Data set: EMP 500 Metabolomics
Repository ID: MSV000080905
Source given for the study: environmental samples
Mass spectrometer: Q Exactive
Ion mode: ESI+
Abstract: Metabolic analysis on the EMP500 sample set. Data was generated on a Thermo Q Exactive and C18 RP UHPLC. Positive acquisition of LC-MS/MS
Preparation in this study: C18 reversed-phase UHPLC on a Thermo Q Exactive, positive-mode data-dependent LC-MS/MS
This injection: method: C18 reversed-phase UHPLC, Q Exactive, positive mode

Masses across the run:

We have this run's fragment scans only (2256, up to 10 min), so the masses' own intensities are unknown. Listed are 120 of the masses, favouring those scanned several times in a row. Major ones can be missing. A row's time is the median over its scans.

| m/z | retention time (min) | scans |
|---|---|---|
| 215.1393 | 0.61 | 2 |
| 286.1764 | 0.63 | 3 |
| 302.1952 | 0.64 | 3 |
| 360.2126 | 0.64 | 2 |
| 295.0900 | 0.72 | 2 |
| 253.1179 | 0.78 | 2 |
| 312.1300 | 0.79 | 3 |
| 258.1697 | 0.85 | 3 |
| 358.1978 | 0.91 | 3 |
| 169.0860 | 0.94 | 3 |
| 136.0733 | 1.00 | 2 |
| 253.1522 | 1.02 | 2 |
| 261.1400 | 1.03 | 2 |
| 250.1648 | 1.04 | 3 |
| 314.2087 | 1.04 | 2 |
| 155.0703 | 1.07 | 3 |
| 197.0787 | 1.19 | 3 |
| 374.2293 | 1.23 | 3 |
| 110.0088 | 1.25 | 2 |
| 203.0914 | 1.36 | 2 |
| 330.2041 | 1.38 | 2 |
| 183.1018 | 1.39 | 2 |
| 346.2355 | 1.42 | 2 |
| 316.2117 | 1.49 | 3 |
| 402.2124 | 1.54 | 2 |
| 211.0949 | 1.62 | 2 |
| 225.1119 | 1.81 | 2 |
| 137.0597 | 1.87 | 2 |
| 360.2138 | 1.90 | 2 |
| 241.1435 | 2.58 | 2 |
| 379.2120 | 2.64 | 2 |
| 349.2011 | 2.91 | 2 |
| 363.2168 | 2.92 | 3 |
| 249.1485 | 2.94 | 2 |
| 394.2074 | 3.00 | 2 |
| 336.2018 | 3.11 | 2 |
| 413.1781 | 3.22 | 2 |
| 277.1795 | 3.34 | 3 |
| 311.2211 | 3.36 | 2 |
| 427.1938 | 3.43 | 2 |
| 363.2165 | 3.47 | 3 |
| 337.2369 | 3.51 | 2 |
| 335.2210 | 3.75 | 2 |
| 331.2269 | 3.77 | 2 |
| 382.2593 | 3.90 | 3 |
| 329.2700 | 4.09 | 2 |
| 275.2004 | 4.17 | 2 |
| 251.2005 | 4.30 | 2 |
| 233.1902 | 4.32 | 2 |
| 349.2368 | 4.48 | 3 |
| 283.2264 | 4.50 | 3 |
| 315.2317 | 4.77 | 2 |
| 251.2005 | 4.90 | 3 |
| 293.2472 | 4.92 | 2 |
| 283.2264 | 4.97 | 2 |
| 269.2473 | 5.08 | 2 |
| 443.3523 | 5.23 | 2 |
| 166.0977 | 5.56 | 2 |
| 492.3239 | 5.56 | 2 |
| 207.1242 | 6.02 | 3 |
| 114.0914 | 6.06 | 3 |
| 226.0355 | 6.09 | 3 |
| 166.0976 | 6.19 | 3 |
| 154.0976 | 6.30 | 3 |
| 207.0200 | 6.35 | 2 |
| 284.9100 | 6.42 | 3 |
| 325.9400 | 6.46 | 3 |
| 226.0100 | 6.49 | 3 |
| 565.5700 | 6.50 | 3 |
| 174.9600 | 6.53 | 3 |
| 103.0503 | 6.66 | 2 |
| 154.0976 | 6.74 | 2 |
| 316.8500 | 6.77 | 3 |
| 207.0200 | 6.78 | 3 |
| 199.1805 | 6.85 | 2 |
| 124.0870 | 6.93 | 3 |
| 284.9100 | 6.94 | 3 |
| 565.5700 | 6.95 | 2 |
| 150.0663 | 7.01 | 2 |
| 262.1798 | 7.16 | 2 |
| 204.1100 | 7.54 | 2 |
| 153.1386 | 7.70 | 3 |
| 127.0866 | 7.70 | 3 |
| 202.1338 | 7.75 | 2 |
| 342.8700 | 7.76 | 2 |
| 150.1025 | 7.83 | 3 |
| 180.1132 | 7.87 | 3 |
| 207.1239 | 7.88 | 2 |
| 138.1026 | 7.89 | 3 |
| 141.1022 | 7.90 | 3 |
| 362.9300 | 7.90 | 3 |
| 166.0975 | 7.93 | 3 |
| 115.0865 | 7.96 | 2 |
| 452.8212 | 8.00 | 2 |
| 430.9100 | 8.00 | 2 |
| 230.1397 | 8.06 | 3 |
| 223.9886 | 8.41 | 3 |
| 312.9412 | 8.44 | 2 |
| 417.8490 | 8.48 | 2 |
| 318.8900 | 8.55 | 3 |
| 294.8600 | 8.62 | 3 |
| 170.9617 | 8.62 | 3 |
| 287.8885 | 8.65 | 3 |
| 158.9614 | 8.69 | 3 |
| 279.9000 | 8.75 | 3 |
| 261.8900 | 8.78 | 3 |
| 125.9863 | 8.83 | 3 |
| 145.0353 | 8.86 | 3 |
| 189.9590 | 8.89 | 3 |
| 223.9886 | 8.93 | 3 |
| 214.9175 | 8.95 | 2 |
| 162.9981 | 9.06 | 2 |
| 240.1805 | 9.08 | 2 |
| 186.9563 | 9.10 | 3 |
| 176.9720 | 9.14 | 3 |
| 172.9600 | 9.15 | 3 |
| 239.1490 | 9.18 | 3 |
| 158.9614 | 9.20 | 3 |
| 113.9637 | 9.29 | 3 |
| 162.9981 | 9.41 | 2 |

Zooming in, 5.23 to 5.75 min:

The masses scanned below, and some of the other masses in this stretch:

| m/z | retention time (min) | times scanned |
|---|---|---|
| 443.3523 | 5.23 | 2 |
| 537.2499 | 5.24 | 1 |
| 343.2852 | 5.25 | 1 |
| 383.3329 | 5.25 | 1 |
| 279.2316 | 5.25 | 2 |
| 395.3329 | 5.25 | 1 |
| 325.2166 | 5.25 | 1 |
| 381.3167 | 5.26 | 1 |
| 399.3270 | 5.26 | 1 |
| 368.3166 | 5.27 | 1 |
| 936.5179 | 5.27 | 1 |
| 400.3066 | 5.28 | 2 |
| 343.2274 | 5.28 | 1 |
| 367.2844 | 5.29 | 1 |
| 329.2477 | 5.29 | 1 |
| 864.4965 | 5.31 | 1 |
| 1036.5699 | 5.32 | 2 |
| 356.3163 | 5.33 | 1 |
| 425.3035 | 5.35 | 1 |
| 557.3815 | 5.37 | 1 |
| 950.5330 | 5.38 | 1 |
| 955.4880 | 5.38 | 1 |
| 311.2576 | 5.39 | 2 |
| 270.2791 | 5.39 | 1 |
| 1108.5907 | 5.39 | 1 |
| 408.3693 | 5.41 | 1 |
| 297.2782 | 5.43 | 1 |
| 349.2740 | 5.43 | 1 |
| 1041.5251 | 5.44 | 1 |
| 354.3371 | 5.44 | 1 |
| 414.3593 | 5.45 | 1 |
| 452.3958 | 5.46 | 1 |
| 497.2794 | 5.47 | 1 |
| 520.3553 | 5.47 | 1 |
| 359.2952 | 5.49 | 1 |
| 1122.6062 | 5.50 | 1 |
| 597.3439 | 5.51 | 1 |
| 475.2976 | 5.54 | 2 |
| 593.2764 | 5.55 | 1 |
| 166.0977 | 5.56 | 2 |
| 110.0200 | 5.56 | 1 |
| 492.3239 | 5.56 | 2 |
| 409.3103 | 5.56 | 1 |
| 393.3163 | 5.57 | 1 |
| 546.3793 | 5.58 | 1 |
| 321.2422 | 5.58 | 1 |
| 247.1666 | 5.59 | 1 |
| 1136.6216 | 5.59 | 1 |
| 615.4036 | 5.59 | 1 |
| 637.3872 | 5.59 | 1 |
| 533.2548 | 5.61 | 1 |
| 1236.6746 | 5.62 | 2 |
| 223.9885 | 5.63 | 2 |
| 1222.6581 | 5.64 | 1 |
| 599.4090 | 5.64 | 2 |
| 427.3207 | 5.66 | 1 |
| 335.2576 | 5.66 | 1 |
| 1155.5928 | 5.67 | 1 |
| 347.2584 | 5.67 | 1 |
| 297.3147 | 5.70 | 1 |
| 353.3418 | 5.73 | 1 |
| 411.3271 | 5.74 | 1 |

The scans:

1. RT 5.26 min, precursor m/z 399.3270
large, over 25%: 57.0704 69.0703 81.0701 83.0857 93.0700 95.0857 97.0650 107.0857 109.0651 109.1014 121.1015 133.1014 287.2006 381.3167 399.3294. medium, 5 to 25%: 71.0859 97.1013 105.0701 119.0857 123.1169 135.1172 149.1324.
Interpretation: Composition C27H43O2+; not identified further.
Assigned peaks:
399.3294: C27H43O2+ precursor
381.3167: C27H41O+ (loss of H2O)
287.2006: C19H27O2+
149.1324: C11H17+
135.1172: C10H15+
133.1014: C10H13+
123.1169: C9H15+
121.1015: C9H13+
119.0857: C9H11+
109.1014: C8H13+
109.0651: C7H9O+
107.0857: C8H11+
105.0701: C8H9+
97.1013: C7H13+
97.0650: C6H9O+
95.0857: C7H11+
93.0700: C7H9+
83.0857: C6H11+
81.0701: C6H9+
71.0859: C5H11+
69.0703: C5H9+
57.0704: C4H9+

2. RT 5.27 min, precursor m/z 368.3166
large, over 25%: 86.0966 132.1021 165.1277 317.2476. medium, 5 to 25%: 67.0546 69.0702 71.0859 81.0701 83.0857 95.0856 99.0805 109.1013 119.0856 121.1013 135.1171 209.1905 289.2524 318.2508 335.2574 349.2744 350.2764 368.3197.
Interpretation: FA 16:1 amide of leucine, C22H41NO3, [M+H]+ (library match).
Assigned peaks:
368.3197: C22H42NO3+ precursor
289.2524: C20H33O+
209.1905: C14H25O+
165.1277: C11H17O+
135.1171: C10H15+
132.1021: C6H14NO2+
121.1013: C9H13+
119.0856: C9H11+
109.1013: C8H13+
99.0805: C6H11O+
95.0856: C7H11+
86.0966: C5H12N+
83.0857: C6H11+
81.0701: C6H9+
71.0859: C5H11+
69.0702: C5H9+
67.0546: C5H7+

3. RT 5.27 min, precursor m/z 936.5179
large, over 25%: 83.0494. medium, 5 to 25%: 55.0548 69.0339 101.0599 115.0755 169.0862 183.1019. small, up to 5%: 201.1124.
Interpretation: Low-mass fragments fit 69.0339 C4H5O+, 55.0548 C4H7+. No confident formula. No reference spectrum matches.

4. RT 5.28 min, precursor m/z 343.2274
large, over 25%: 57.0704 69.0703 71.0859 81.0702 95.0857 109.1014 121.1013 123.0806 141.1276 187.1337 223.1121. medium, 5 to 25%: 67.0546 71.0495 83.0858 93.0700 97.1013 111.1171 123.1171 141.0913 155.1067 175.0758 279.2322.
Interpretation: Best ion formula, uncertain: C22H31O3+.
Assigned peaks:
187.1337: C10H19O3+
175.0758: C11H11O2+
155.1067: C9H15O2+
141.1276: C9H17O+
141.0913: C8H13O2+
123.1171: C9H15+
123.0806: C8H11O+
121.1013: C9H13+
111.1171: C8H15+
109.1014: C8H13+
97.1013: C7H13+
95.0857: C7H11+
93.0700: C7H9+
83.0858: C6H11+
81.0702: C6H9+
71.0859: C5H11+
71.0495: C4H7O+
69.0703: C5H9+
67.0546: C5H7+
57.0704: C4H9+

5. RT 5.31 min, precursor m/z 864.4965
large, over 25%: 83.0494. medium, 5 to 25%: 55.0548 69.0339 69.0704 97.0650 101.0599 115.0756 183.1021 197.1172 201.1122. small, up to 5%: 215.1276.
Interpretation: Best ion formula, uncertain: C42H74NO17+.
Assigned peaks:
215.1276: C11H19O4+
201.1122: C10H17O4+
197.1172: C11H17O3+
183.1021: C10H15O3+
115.0756: C6H11O2+
101.0599: C5H9O2+
97.0650: C6H9O+
83.0494: C5H7O+
69.0704: C5H9+
69.0339: C4H5O+
55.0548: C4H7+

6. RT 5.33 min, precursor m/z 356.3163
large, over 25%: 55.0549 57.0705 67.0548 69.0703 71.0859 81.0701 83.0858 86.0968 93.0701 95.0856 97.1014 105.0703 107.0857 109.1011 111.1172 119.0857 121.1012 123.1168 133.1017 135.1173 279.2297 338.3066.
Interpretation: Composition C21H42NO3+; not identified further.
Assigned peaks:
338.3066: C21H40NO2+ (loss of H2O)
135.1173: C10H15+
133.1017: C10H13+
123.1168: C9H15+
121.1012: C9H13+
119.0857: C9H11+
111.1172: C8H15+
109.1011: C8H13+
107.0857: C8H11+
105.0703: C8H9+
97.1014: C7H13+
95.0856: C7H11+
93.0701: C7H9+
86.0968: C5H12N+
83.0858: C6H11+
81.0701: C6H9+
71.0859: C5H11+
69.0703: C5H9+
67.0548: C5H7+
57.0705: C4H9+
55.0549: C4H7+

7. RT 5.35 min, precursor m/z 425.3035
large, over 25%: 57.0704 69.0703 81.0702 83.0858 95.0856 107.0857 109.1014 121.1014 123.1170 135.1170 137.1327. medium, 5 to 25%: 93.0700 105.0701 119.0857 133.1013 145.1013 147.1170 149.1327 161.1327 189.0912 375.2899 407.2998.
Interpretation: Composition C28H41O3+; not identified further.
Assigned peaks:
375.2899: C24H39O3+ (loss of C4H2)
189.0912: C12H13O2+
161.1327: C12H17+
149.1327: C11H17+
147.1170: C11H15+
145.1013: C11H13+
137.1327: C10H17+
135.1170: C10H15+
133.1013: C10H13+
123.1170: C9H15+
121.1014: C9H13+
119.0857: C9H11+
109.1014: C8H13+
107.0857: C8H11+
105.0701: C8H9+
95.0856: C7H11+
93.0700: C7H9+
83.0858: C6H11+
81.0702: C6H9+
69.0703: C5H9+
57.0704: C4H9+

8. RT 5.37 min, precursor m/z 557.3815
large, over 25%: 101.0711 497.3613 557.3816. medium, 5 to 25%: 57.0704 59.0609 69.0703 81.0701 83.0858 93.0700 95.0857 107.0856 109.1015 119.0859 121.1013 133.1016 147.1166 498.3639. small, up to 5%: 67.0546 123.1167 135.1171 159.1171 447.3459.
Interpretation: Ion C34H53O6+, likely [M+H]+ of C34H52O6; structure open. Likely class: Prenol lipids. A better scan would help confirm this.
Assigned peaks:
557.3816: C34H53O6+ precursor
497.3613: C32H49O4+ (loss of C2H4O2)
447.3459: C28H47O4+
159.1171: C12H15+
147.1166: C11H15+
135.1171: C10H15+
133.1016: C10H13+
123.1167: C9H15+
121.1013: C9H13+
119.0859: C9H11+
109.1015: C8H13+
107.0856: C8H11+
95.0857: C7H11+
93.0700: C7H9+
83.0858: C6H11+
81.0701: C6H9+
69.0703: C5H9+
67.0546: C5H7+
57.0704: C4H9+

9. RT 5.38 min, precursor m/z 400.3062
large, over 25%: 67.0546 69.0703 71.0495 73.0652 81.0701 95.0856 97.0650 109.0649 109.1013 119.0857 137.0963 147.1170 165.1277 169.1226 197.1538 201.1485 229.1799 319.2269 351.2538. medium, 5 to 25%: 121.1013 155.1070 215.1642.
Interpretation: Ion C22H42NO5+, likely [M+NH4]+ of C22H38O5; structure open.
Assigned peaks:
351.2538: C21H35O4+
319.2269: C20H31O3+
229.1799: C13H25O3+
215.1642: C12H23O3+
201.1485: C11H21O3+
197.1538: C12H21O2+
169.1226: C10H17O2+
165.1277: C11H17O+
155.1070: C9H15O2+
147.1170: C11H15+
137.0963: C9H13O+
121.1013: C9H13+
119.0857: C9H11+
109.1013: C8H13+
109.0649: C7H9O+
97.0650: C6H9O+
95.0856: C7H11+
81.0701: C6H9+
73.0652: C4H9O+
71.0495: C4H7O+
69.0703: C5H9+
67.0546: C5H7+

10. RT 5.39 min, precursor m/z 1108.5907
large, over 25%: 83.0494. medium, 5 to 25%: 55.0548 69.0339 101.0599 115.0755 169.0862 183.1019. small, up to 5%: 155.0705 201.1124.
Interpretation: Best ion formula, uncertain: C53H90NO23+.
Assigned peaks:
183.1019: C10H15O3+
169.0862: C9H13O3+
115.0755: C6H11O2+
101.0599: C5H9O2+
83.0494: C5H7O+
69.0339: C4H5O+
55.0548: C4H7+

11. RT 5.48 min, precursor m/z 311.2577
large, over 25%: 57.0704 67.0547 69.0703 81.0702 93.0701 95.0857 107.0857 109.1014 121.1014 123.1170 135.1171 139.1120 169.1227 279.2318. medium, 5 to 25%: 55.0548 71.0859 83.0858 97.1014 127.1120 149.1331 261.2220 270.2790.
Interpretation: Composition C19H35O3+; not identified further. Likely class: Fatty Acyls.
Assigned peaks:
279.2318: C18H31O2+ (loss of CH4O)
261.2220: C18H29O+
169.1227: C10H17O2+
149.1331: C11H17+
139.1120: C9H15O+
135.1171: C10H15+
127.1120: C8H15O+
123.1170: C9H15+
121.1014: C9H13+
109.1014: C8H13+
107.0857: C8H11+
97.1014: C7H13+
95.0857: C7H11+
93.0701: C7H9+
83.0858: C6H11+
81.0702: C6H9+
71.0859: C5H11+
69.0703: C5H9+
67.0547: C5H7+
57.0704: C4H9+
55.0548: C4H7+

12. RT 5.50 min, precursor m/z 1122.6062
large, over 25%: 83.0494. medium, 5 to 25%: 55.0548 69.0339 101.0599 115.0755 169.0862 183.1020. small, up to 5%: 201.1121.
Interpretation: Low-mass fragments fit 69.0339 C4H5O+, 55.0548 C4H7+. No confident formula. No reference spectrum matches.

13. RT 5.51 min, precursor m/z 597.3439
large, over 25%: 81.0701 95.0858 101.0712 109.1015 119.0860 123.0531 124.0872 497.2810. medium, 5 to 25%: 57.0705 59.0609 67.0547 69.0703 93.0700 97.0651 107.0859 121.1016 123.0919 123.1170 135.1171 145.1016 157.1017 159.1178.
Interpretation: Low-mass fragments fit 159.1178 C12H15+, 157.1017 C12H13+, 145.1016 C11H13+, 135.1171 C10H15+, 123.1170 C9H15+, 123.0919 C7H11N2+, 121.1016 C9H13+, 119.0860 C9H11+, 109.1015 C8H13+, 107.0859 C8H11+, 101.0712 C4H9N2O+, 95.0858 C7H11+, 93.0700 C7H9+, 81.0701 C6H9+, 69.0703 C5H9+, 67.0547 C5H7+, 59.0609 C2H7N2+, 57.0705 C4H9+. No confident formula. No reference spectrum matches.

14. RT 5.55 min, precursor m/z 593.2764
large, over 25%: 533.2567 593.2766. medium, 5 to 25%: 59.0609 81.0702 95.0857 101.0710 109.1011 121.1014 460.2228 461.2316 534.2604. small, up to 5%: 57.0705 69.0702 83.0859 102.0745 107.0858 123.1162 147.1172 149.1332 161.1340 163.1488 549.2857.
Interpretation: Best ion formula, uncertain: C35H37N4O5+.
Assigned peaks:
593.2766: C35H37N4O5+ precursor
549.2857: C34H37N4O3+ (loss of CO2)
533.2567: C33H33N4O3+ (loss of C2H4O2)
460.2228: C27H30N3O4+
163.1488: C12H19+
149.1332: C11H17+
147.1172: C11H15+
123.1162: C9H15+
121.1014: C9H13+
109.1011: C8H13+
107.0858: C8H11+
101.0710: C4H9N2O+
95.0857: C7H11+
83.0859: C6H11+
81.0702: C6H9+
69.0702: C5H9+
59.0609: C2H7N2+
57.0705: C4H9+

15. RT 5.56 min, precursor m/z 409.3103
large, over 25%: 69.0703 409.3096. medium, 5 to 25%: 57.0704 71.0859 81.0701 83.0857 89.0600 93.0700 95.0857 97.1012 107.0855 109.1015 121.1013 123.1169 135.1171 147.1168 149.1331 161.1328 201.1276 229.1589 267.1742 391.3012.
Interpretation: Best ion formula, uncertain: C28H41O2+.
Assigned peaks:
409.3096: C28H41O2+ precursor
391.3012: C28H39O+ (loss of H2O)
267.1742: C19H23O+
229.1589: C16H21O+
201.1276: C14H17O+
161.1328: C12H17+
149.1331: C11H17+
147.1168: C11H15+
135.1171: C10H15+
123.1169: C9H15+
121.1013: C9H13+
109.1015: C8H13+
107.0855: C8H11+
97.1012: C7H13+
95.0857: C7H11+
93.0700: C7H9+
83.0857: C6H11+
81.0701: C6H9+
71.0859: C5H11+
69.0703: C5H9+
57.0704: C4H9+

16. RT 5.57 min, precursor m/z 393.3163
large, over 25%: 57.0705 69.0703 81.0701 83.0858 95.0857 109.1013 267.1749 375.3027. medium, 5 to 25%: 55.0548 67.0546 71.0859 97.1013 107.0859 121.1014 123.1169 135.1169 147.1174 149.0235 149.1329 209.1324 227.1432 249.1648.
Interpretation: Best ion formula, uncertain: C28H41O+. A better scan would help confirm this.
Assigned peaks:
375.3027: C28H39+ (loss of H2O)
267.1749: C19H23O+
249.1648: C19H21+
227.1432: C16H19O+
209.1324: C16H17+
149.1329: C11H17+
147.1174: C11H15+
135.1169: C10H15+
123.1169: C9H15+
121.1014: C9H13+
109.1013: C8H13+
107.0859: C8H11+
97.1013: C7H13+
95.0857: C7H11+
83.0858: C6H11+
81.0701: C6H9+
71.0859: C5H11+
69.0703: C5H9+
67.0546: C5H7+
57.0705: C4H9+
55.0548: C4H7+

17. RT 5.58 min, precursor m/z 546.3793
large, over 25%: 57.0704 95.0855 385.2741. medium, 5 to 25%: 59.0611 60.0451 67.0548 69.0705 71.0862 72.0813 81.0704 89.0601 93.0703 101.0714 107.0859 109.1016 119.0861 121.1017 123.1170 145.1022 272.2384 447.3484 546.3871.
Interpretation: Ion C32H52NO6+, likely [M+NH4]+ of C32H48O6; structure open. A better scan would help confirm this.
Assigned peaks:
447.3484: C28H47O4+ (loss of C4H5NO2)
385.2741: C25H37O3+
272.2384: C19H30N+
145.1022: C11H13+
123.1170: C9H15+
121.1017: C9H13+
119.0861: C9H11+
109.1016: C8H13+
107.0859: C8H11+
95.0855: C7H11+
93.0703: C7H9+
81.0704: C6H9+
71.0862: C5H11+
69.0705: C5H9+
67.0548: C5H7+
57.0704: C4H9+

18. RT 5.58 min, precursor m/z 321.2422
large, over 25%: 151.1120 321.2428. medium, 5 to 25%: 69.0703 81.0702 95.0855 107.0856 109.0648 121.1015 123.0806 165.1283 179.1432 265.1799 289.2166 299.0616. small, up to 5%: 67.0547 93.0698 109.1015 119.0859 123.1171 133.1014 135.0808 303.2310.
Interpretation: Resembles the [M+H-H2O]+ spectrum of FA 18:3;O (m/z 277.2162); the precursor differs by +C2H4O. Ion formula C20H33O3+. The formula is firmer than the structure.
Assigned peaks:
321.2428: C20H33O3+ precursor
265.1799: C16H25O3+ (loss of C4H8)
179.1432: C12H19O+
165.1283: C11H17O+
151.1120: C10H15O+
135.0808: C9H11O+
133.1014: C10H13+
123.1171: C9H15+
123.0806: C8H11O+
121.1015: C9H13+
119.0859: C9H11+
109.1015: C8H13+
109.0648: C7H9O+
107.0856: C8H11+
95.0855: C7H11+
93.0698: C7H9+
81.0702: C6H9+
69.0703: C5H9+
67.0547: C5H7+

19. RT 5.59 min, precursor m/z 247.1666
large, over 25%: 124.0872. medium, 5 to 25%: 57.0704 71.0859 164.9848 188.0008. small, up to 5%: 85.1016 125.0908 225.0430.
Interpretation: Best ion formula, uncertain: C12H19N6+. The call may need more than this one scan.
Assigned peaks:
124.0872: C6H10N3+
85.1016: C6H13+
71.0859: C5H11+
57.0704: C4H9+

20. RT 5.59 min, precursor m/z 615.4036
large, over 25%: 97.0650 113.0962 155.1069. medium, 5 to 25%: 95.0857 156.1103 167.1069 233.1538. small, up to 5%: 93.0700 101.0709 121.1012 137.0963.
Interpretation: Best ion formula, uncertain: C40H55O5+.
Assigned peaks:
233.1538: C15H21O2+
167.1069: C10H15O2+
155.1069: C9H15O2+
121.1012: C9H13+
113.0962: C7H13O+
97.0650: C6H9O+
95.0857: C7H11+

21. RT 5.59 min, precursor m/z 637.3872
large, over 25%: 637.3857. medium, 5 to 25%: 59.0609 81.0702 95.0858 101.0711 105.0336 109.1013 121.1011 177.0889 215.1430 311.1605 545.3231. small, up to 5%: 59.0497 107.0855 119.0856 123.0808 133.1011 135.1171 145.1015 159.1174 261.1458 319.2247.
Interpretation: Ion C40H54NaO5+, likely [M+Na]+ of C40H54O5; structure open. This ion alone may not settle the call.
Assigned peaks:
637.3857: C40H54NaO5+ precursor
545.3231: C33H46NaO5+ (loss of C7H8)
319.2247: C18H32NaO3+
311.1605: C18H24NaO3+
261.1458: C14H22NaO3+
215.1430: C15H19O+
177.0889: C9H14NaO2+
159.1174: C12H15+
145.1015: C11H13+
135.1171: C10H15+
133.1011: C10H13+
123.0808: C8H11O+
121.1011: C9H13+
119.0856: C9H11+
109.1013: C8H13+
107.0855: C8H11+
105.0336: C7H5O+
95.0858: C7H11+
81.0702: C6H9+
59.0497: C3H7O+

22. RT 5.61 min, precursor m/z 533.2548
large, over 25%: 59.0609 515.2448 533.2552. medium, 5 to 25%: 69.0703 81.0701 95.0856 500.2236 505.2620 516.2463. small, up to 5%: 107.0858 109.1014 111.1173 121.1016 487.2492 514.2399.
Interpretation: Best ion formula, uncertain: C33H33N4O3+.
Assigned peaks:
533.2552: C33H33N4O3+ precursor
515.2448: C33H31N4O2+ (loss of H2O)
505.2620: C32H33N4O2+ (loss of CO)
500.2236: C32H28N4O2+•
487.2492: C32H31N4O+ (loss of CH2O2)
121.1016: C9H13+
111.1173: C8H15+
109.1014: C8H13+
107.0858: C8H11+
95.0856: C7H11+
81.0701: C6H9+
69.0703: C5H9+
59.0609: C2H7N2+

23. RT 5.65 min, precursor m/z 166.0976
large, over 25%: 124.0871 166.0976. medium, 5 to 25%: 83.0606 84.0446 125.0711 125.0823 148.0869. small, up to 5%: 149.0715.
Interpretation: Ion C8H12N3O+, likely [M+H]+ of C8H11N3O; structure open.
Assigned peaks:
166.0976: C8H12N3O+ precursor
149.0715: C8H9N2O+ (loss of NH3)
148.0869: C8H10N3+ (loss of H2O)
125.0711: C6H9N2O+ (loss of C2H3N)
124.0871: C6H10N3+ (loss of C2H2O)
84.0446: C4H6NO+ (loss of C4H6N2)
83.0606: C4H7N2+ (loss of C4H5NO)
Ranked candidates for C8H11N3O [M+H]+:
N-(2,5-dimethylpyrimidin-4-yl)acetamide, CC(=O)Nc1nc(C)ncc1C (in silico): 9%
CC(=O)Nc1cnc(C)nc1C (in silico): 4%
CC(=O)Nc1nc(C)cnc1C (in silico): 4%
other: 83%

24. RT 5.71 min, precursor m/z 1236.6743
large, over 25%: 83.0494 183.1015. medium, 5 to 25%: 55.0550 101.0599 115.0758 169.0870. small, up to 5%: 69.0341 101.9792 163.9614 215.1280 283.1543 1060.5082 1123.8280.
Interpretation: Low-mass fragments fit 115.0758 C6H11O2+, 55.0550 C4H7+. No confident formula. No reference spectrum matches.

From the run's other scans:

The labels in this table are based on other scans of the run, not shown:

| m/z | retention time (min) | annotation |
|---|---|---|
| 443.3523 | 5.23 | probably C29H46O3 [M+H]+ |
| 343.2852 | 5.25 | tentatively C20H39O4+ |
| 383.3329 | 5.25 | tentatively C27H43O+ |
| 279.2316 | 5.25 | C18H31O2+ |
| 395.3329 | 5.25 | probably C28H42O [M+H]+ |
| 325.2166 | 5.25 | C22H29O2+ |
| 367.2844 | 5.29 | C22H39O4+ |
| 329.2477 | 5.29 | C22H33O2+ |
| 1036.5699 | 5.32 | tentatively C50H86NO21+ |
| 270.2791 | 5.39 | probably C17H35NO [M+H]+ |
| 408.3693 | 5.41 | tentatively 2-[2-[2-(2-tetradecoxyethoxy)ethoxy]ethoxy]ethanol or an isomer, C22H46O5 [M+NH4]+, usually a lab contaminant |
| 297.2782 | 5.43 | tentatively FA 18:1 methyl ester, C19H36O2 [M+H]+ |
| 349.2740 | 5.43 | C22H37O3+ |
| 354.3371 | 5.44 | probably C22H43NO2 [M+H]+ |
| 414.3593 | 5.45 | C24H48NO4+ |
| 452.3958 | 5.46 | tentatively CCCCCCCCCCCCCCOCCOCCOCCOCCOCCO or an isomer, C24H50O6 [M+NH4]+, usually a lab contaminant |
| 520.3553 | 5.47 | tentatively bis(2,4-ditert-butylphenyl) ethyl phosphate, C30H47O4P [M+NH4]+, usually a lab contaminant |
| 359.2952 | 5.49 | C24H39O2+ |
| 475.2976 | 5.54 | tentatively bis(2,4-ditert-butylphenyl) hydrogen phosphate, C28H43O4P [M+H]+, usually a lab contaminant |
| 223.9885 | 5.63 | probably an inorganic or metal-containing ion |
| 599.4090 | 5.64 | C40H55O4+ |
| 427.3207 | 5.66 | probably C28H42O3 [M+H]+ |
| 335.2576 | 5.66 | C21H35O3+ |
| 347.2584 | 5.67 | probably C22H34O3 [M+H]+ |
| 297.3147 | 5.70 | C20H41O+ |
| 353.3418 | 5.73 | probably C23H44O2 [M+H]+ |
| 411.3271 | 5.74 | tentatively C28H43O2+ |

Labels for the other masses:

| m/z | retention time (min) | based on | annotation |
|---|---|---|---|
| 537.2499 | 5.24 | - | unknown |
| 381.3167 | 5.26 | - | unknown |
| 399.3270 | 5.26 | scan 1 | C27H43O2+ |
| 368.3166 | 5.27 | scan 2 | putatively FA 16:1 amide of leucine, C22H41NO3 [M+H]+ |
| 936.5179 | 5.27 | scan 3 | unknown |
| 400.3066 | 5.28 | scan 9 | probably C22H38O5 [M+NH4]+ |
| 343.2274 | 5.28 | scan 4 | tentatively C22H31O3+ |
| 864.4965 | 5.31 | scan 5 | tentatively C42H74NO17+ |
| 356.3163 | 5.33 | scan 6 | C21H42NO3+ |
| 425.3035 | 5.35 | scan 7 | C28H41O3+ |
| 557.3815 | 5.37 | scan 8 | probably C34H52O6 [M+H]+ |
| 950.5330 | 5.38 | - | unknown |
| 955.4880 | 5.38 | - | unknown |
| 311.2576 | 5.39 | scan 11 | C19H35O3+ |
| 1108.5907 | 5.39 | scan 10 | tentatively C53H90NO23+ |
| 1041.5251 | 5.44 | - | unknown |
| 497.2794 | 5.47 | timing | probably [M+Na]+ of the molecule that gives 475.2976 (C28H43O4P), usually a lab contaminant |
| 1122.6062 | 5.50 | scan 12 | unknown |
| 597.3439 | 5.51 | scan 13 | unknown |
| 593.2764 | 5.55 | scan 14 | tentatively C35H37N4O5+ |
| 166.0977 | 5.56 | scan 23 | probably C8H11N3O [M+H]+ |
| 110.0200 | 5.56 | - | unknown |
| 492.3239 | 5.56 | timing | probably [M+NH4]+ of the molecule that gives 475.2976 (C28H43O4P), usually a lab contaminant |
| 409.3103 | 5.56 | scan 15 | tentatively C28H41O2+ |
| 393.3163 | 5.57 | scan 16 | tentatively C28H41O+ |
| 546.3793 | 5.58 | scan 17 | probably C32H48O6 [M+NH4]+ |
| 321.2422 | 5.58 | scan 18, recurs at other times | C20H33O3+ (perhaps background, or a peak's tail) |
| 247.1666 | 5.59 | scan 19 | tentatively C12H19N6+ |
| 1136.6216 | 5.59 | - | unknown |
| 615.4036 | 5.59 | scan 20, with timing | probably [M+H]+ of the molecule that gives 637.3872 (C40H54O5) |
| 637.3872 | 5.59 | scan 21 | probably C40H54O5 [M+Na]+ |
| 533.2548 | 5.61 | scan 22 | tentatively C33H33N4O3+ |
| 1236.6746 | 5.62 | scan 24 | unknown |
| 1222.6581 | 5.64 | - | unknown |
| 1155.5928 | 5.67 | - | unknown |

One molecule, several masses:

- At 5.54 min, 3 masses probably come from one molecule, tentatively bis(2,4-ditert-butylphenyl) hydrogen phosphate (C28H43O4P), usually a lab contaminant: 475.2976 [M+H]+, 497.2794 [M+Na]+ and 492.3239 [M+NH4]+.
- At 5.59 min, 2 masses probably come from one molecule, C40H54O5: 637.3872 [M+Na]+ and 615.4036 [M+H]+.